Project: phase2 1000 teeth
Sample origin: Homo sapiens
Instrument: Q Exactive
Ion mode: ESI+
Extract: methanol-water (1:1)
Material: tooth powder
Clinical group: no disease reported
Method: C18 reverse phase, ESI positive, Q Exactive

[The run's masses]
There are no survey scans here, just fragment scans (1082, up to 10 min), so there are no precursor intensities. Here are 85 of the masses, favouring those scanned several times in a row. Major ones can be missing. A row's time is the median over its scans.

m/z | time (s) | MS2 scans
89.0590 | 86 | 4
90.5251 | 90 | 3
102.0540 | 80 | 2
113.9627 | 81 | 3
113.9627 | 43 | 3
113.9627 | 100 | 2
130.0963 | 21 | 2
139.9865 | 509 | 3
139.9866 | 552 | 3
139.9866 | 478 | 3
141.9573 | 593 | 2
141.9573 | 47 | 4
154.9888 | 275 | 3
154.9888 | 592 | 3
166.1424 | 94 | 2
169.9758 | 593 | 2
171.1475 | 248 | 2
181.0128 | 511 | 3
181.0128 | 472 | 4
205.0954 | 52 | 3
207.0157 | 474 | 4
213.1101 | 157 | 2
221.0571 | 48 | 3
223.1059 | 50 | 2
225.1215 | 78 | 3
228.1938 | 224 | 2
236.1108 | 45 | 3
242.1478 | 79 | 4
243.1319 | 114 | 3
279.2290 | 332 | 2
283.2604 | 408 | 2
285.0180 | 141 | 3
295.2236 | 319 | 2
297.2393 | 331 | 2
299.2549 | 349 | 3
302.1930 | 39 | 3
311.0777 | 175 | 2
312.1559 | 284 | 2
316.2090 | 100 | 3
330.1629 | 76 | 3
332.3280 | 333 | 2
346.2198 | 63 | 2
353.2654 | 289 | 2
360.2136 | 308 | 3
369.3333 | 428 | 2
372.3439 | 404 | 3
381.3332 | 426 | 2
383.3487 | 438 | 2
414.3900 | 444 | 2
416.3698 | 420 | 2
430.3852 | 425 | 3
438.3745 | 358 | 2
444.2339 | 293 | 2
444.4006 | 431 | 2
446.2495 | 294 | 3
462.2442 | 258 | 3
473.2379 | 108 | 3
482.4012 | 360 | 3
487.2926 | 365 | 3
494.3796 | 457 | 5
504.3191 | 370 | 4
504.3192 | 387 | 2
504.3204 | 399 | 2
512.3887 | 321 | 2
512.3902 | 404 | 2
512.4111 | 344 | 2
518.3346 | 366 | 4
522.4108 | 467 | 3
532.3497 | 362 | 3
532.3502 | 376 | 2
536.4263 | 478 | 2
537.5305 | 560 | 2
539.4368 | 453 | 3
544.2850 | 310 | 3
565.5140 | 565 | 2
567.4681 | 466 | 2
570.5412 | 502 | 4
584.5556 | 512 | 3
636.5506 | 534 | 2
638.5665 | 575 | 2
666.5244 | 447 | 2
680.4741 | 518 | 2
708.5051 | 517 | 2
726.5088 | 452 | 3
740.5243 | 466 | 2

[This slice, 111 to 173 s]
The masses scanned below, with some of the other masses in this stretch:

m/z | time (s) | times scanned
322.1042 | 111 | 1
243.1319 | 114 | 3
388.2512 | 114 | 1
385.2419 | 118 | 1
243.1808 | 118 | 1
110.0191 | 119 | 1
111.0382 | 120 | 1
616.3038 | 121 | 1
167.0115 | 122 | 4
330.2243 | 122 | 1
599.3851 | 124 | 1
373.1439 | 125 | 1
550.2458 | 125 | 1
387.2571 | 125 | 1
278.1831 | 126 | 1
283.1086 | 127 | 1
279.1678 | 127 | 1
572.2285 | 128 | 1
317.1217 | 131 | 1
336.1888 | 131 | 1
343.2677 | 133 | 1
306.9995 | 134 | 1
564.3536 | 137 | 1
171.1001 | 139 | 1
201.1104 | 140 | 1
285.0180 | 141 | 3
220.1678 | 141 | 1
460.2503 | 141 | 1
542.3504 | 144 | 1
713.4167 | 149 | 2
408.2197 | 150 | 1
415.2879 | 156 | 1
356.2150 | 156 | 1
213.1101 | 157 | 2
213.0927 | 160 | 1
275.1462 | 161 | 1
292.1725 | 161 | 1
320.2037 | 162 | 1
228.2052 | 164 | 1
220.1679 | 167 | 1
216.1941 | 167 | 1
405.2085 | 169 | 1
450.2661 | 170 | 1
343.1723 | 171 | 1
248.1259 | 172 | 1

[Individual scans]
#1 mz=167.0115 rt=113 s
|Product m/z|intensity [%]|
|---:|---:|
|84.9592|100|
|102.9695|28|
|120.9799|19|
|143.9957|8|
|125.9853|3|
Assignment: Reads as inorganic or metal-containing ion.

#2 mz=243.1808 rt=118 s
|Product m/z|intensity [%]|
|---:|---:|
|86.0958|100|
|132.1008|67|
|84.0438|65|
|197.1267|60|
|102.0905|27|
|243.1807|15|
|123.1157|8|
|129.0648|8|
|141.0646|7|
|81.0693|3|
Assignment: Small ions: 141.0646 C6H9N2O2+, 132.1008 C6H14NO2+, 129.0648 C5H9N2O2+, 123.1157 C9H15+, 102.0905 C5H12NO+, 86.0958 C5H12N+, 84.0438 C4H6NO+.

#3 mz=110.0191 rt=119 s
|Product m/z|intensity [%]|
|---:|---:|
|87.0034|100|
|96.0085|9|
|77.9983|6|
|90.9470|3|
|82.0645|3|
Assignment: Reads as inorganic or metal-containing ion. This scan alone may not settle the call.

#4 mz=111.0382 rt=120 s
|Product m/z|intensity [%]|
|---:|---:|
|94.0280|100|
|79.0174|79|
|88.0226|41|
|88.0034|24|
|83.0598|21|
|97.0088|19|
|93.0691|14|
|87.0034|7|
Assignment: Unassigned.

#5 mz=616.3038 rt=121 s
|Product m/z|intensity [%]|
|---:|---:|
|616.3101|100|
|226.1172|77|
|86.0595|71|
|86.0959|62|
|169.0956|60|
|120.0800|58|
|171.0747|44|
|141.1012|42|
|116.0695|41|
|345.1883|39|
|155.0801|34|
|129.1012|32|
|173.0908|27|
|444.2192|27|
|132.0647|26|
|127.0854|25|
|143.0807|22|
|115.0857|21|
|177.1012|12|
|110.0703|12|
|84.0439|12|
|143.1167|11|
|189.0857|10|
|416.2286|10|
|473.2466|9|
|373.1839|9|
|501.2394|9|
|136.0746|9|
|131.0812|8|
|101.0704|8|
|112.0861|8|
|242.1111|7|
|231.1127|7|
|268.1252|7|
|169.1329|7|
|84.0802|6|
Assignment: Small ions: 173.0908 C7H13N2O3+, 171.0747 C7H11N2O3+, 169.0956 C8H13N2O2+, 155.0801 C7H11N2O2+, 143.1167 C7H15N2O+, 143.0807 C6H11N2O2+, 141.1012 C7H13N2O+, 136.0746 C8H10NO+, 132.0647 C5H10NO3+, 129.1012 C6H13N2O+, 127.0854 C6H11N2O+, 120.0800 C8H10N+, 116.0695 C5H10NO2+, 115.0857 C5H11N2O+, 112.0861 C5H10N3+, 110.0703 C5H8N3+, 101.0704 C4H9N2O+, 86.0959 C5H12N+, 86.0595 C4H8NO+, 84.0802 C5H10N+, 84.0439 C4H6NO+.

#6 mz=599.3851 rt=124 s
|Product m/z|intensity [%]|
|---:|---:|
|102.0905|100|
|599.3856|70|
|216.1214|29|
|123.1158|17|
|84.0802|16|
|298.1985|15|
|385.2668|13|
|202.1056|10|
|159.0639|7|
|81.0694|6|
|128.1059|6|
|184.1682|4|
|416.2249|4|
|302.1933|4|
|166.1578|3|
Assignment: Ranked ion formulas (unconfirmed): C31H55N2O9+ 0.55. Assuming C31H55N2O9+: peaks explained: 385.2668 C20H37N2O5+, 298.1985 C16H28NO4+, 216.1214 C10H18NO4+, 202.1056 C9H16NO4+, 184.1682 C11H22NO+, 159.0639 C7H11O4+, 128.1059 C7H14NO+, 123.1158 C9H15+, 102.0905 C5H12NO+, 84.0802 C5H10N+, 81.0694 C6H9+.

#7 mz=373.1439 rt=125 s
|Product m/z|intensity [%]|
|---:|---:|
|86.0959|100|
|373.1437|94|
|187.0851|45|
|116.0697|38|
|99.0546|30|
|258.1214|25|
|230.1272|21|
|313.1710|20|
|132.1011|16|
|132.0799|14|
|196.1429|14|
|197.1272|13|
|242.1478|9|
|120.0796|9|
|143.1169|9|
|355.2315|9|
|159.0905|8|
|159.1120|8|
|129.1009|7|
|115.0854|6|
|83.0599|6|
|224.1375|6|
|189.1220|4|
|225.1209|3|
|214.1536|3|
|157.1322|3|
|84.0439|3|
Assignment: Small ions: 159.1120 C7H15N2O2+, 159.0905 C10H11N2+, 143.1169 C7H15N2O+, 132.1011 C6H14NO2+, 132.0799 C9H10N+, 129.1009 C6H13N2O+, 120.0796 C8H10N+, 116.0697 C5H10NO2+, 115.0854 C5H11N2O+, 99.0546 C4H7N2O+, 86.0959 C5H12N+, 83.0599 C4H7N2+.

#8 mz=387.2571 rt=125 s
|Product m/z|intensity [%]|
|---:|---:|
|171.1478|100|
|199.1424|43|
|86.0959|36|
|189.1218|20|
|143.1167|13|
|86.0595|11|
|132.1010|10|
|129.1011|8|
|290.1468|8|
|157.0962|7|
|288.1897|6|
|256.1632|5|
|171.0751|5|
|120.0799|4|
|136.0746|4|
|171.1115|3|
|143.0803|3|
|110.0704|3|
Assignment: C18H35N4O5+; most likely C18H34N4O5 as [M+H]+. No structure assigned. Class: Polypeptides.
Assigned peaks: 86.0595 C4H8NO+ | 86.0959 C5H12N+ | 120.0799 C8H10N+ | 129.1011 C6H13N2O+ | 132.1010 C6H14NO2+ | 143.1167 C7H15N2O+ | 157.0962 C7H13N2O2+ | 171.0751 C7H11N2O3+ | 171.1478 C9H19N2O+ | 189.1218 C8H17N2O3+ | 199.1424 C10H19N2O2+ | 256.1632 C12H22N3O3+ | 288.1897 C13H26N3O4+ (C5H9NO lost)

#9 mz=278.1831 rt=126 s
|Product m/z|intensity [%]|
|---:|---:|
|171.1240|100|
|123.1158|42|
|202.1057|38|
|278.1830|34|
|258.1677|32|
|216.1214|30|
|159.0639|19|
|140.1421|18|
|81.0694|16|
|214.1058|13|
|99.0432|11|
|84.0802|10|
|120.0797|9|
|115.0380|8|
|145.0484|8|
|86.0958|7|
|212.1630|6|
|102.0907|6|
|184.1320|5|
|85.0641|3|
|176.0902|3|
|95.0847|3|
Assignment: Small ions: 140.1421 C9H18N+, 123.1158 C9H15+, 102.0907 C5H12NO+, 99.0432 C5H7O2+, 86.0958 C5H12N+, 84.0802 C5H10N+, 81.0694 C6H9+.

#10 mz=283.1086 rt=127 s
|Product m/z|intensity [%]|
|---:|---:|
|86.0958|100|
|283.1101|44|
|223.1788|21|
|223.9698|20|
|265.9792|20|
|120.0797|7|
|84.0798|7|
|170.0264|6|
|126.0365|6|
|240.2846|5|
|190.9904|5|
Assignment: Ion formula probably C13H19N2O3S+.
Assigned peaks: 84.0798 C5H10N+ | 86.0958 C5H12N+ | 120.0797 C8H10N+ | 126.0365 C6H8NS+ | 170.0264 C7H8NO2S+ | 283.1101 precursor
Chance of each structure for C13H18N2O3S [M+H]+: N-(4-piperidin-1-ylsulfonylphenyl)acetamide, CC(=O)Nc1ccc(S(=O)(=O)N2CCCCC2)cc1 (14%) | other (86%)

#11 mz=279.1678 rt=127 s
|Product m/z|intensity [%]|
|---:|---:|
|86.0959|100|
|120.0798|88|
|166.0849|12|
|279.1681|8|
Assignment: [M+H]+ of C15H22N2O3; a weak lead is H-Leu-Phe-OH, CC(C)CC(N)C(=O)NC(Cc1ccccc1)C(=O)O or something close to it. Class: Carboxylic acids and derivatives.
Assigned peaks: 86.0959 C5H12N+ | 120.0798 C8H10N+ | 166.0849 C9H12NO2+ | 279.1681 precursor

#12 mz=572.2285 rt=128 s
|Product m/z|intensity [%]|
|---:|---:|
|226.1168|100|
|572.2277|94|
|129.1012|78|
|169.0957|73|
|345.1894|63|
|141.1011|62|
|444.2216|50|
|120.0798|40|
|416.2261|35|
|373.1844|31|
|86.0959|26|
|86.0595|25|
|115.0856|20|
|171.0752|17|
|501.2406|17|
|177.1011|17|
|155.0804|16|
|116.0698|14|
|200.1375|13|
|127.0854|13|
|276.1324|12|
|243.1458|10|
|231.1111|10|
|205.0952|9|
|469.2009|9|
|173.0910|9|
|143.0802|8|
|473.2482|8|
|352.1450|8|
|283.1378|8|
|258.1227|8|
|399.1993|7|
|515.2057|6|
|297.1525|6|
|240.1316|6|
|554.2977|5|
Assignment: C25H35N5NaO9+; most likely C25H35N5O9 as [M+Na]+. No structure assigned. This scan alone may not settle the call.
Assigned peaks: 86.0595 C4H8NO+ | 86.0959 C5H12N+ | 115.0856 C5H11N2O+ | 116.0698 C5H10NO2+ | 120.0798 C8H10N+ | 127.0854 C6H11N2O+ | 129.1012 C6H13N2O+ | 141.1011 C7H13N2O+ | 143.0802 C6H11N2O2+ | 155.0804 C7H11N2O2+ | 169.0957 C8H13N2O2+ | 171.0752 C7H11N2O3+ | 173.0910 C7H13N2O3+ | 177.1011 C10H13N2O+ | 200.1375 C9H18N3O2+ | 205.0952 C11H13N2O2+ | 226.1168 C10H16N3O3+ | 231.1111 C13H15N2O2+ | 240.1316 C11H18N3O3+ | 258.1227 C17H17NNa+ | 276.1324 C14H18N3O3+ | 283.1378 C12H19N4O4+ | 352.1450 C14H23N3NaO6+ | 444.2216 C22H30N5O5+ | 469.2009 C22H30N4NaO6+ | 515.2057 C23H32N4NaO8+ (C2H3NO lost) | 572.2277 precursor

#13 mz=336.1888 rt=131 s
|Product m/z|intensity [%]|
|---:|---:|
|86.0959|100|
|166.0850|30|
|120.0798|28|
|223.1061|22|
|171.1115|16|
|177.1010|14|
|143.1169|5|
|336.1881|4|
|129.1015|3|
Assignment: [M+H]+ of C17H25N3O4; a weak lead is Ile-Gly-Phe, CCC(C)C(N)C(=O)NCC(=O)NC(Cc1ccccc1)C(=O)O or something close to it. Class: Polypeptides.
Assigned peaks: 86.0959 C5H12N+ | 120.0798 C8H10N+ | 143.1169 C7H15N2O+ | 166.0850 C9H12NO2+ | 171.1115 C8H15N2O2+ | 177.1010 C10H13N2O+ | 223.1061 C11H15N2O3+ | 336.1881 precursor

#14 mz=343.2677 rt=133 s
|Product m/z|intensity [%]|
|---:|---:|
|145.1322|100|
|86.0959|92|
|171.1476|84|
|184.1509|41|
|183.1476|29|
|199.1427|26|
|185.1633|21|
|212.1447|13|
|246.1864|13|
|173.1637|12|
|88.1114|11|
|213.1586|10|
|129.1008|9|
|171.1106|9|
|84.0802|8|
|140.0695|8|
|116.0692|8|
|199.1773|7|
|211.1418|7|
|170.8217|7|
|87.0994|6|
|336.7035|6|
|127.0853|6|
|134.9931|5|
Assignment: Small ions: 173.1637 C9H21N2O+, 171.1476 C9H19N2O+, 145.1322 C7H17N2O+, 140.0695 C7H10NO2+, 127.0853 C6H11N2O+, 116.0692 C5H10NO2+, 88.1114 C5H14N+, 86.0959 C5H12N+, 84.0802 C5H10N+. Ranked ion formulas (unconfirmed): C17H35N4O3+ 0.22.

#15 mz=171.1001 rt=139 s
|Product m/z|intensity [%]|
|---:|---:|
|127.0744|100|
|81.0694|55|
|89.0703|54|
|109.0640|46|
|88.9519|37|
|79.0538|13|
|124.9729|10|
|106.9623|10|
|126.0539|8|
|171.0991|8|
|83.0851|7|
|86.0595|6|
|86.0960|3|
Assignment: C9H15O3+; most likely C9H14O3 as [M+H]+. No structure assigned. This scan alone may not settle the call.
Assigned peaks: 79.0538 C6H7+ (C3H8O3 lost) | 81.0694 C6H9+ (C3H6O3 lost) | 83.0851 C6H11+ (C3H4O3 lost) | 109.0640 C7H9O+ (C2H6O2 lost) | 127.0744 C7H11O2+ (C2H4O lost) | 171.0991 precursor
Chance of each structure for C9H14O3 [M+H]+: OCC1C2CCC3(OCCO3)C12 (18%) | C=C1C(O)CC2OC(C)OCC12 (4%) | 1,4-dioxaspiro[4.5]dec-7-en-8-ylmethanol, OCC1=CCC2(CC1)OCCO2 (4%) | other (74%)

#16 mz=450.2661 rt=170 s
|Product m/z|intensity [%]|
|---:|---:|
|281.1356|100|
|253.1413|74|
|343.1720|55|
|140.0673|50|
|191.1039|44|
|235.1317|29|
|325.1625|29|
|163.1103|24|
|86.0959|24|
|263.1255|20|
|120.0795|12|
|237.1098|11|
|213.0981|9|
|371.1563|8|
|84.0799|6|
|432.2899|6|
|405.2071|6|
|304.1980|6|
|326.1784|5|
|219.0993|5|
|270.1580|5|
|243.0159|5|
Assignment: Small ions: 163.1103 C11H15O+, 120.0795 C8H10N+, 86.0959 C5H12N+, 84.0799 C5H10N+.

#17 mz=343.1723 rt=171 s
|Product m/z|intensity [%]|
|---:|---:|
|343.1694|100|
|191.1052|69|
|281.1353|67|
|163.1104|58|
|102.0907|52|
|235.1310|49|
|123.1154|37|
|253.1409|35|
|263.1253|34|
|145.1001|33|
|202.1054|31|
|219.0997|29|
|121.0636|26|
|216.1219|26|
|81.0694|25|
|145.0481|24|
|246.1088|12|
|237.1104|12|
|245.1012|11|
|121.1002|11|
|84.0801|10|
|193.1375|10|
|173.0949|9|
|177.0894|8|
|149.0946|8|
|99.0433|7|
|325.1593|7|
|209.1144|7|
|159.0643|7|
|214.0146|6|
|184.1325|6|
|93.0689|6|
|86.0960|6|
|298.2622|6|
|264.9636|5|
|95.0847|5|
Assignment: Mass differences fit C6H12O6 to 163.1104. Small ions: 163.1104 C11H15O+, 149.0946 C10H13O+, 145.1001 C11H13+, 123.1154 C9H15+, 121.1002 C9H13+, 121.0636 C8H9O+, 102.0907 C5H12NO+, 99.0433 C5H7O2+, 95.0847 C7H11+, 93.0689 C7H9+, 86.0960 C5H12N+, 84.0801 C5H10N+, 81.0694 C6H9+.

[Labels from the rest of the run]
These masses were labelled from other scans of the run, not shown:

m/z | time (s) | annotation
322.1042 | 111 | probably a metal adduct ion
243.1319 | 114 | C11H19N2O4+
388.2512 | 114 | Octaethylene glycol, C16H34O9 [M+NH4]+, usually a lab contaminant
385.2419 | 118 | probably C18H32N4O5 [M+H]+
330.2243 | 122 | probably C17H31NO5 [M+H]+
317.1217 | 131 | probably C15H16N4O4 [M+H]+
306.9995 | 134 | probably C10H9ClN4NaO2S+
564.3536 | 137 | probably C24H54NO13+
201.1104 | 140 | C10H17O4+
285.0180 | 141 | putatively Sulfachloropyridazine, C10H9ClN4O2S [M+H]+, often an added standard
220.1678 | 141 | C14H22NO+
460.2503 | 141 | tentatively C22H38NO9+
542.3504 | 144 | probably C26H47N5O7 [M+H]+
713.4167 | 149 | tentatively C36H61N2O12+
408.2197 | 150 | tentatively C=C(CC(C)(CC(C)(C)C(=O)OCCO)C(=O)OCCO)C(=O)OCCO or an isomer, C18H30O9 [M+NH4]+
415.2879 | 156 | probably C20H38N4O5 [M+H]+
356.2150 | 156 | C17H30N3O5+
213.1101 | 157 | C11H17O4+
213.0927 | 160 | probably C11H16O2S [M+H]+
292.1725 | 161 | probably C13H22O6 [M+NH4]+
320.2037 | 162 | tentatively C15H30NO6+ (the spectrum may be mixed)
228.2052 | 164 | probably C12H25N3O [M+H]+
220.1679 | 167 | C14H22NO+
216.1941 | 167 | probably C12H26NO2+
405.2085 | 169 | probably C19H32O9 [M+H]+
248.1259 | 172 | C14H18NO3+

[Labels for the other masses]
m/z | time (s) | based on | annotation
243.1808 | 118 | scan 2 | unlabelled
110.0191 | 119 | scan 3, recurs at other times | probably an inorganic or metal-containing ion (perhaps background, or a peak's tail)
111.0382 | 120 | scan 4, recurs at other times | unlabelled (perhaps background, or a peak's tail)
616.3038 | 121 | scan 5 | unlabelled
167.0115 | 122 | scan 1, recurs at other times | probably an inorganic or metal-containing ion (perhaps background, or a peak's tail)
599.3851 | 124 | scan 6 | unlabelled
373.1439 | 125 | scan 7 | unlabelled
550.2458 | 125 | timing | probably [M+H]+ of the molecule that gives 572.2285 (C25H35N5O9)
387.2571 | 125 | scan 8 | probably C18H34N4O5 [M+H]+
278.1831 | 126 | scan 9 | unlabelled
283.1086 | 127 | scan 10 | tentatively C13H19N2O3S+
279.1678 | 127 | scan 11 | tentatively H-Leu-Phe-OH or an isomer, C15H22N2O3 [M+H]+
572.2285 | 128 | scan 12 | probably C25H35N5O9 [M+Na]+
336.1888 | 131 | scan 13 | tentatively Ile-Gly-Phe or an isomer, C17H25N3O4 [M+H]+
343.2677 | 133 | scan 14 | unlabelled
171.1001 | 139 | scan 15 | probably C9H14O3 [M+H]+
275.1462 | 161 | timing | probably [M+H]+ of the molecule that gives 292.1725 (C13H22O6)
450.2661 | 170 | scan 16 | unlabelled
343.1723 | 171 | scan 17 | unlabelled

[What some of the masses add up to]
- At 128 s, 2 masses probably come from one molecule, C25H35N5O9: 572.2285 [M+Na]+ and 550.2458 [M+H]+.
- At 161 s, 2 masses probably come from one molecule, C13H22O6: 292.1725 [M+NH4]+ and 275.1462 [M+H]+.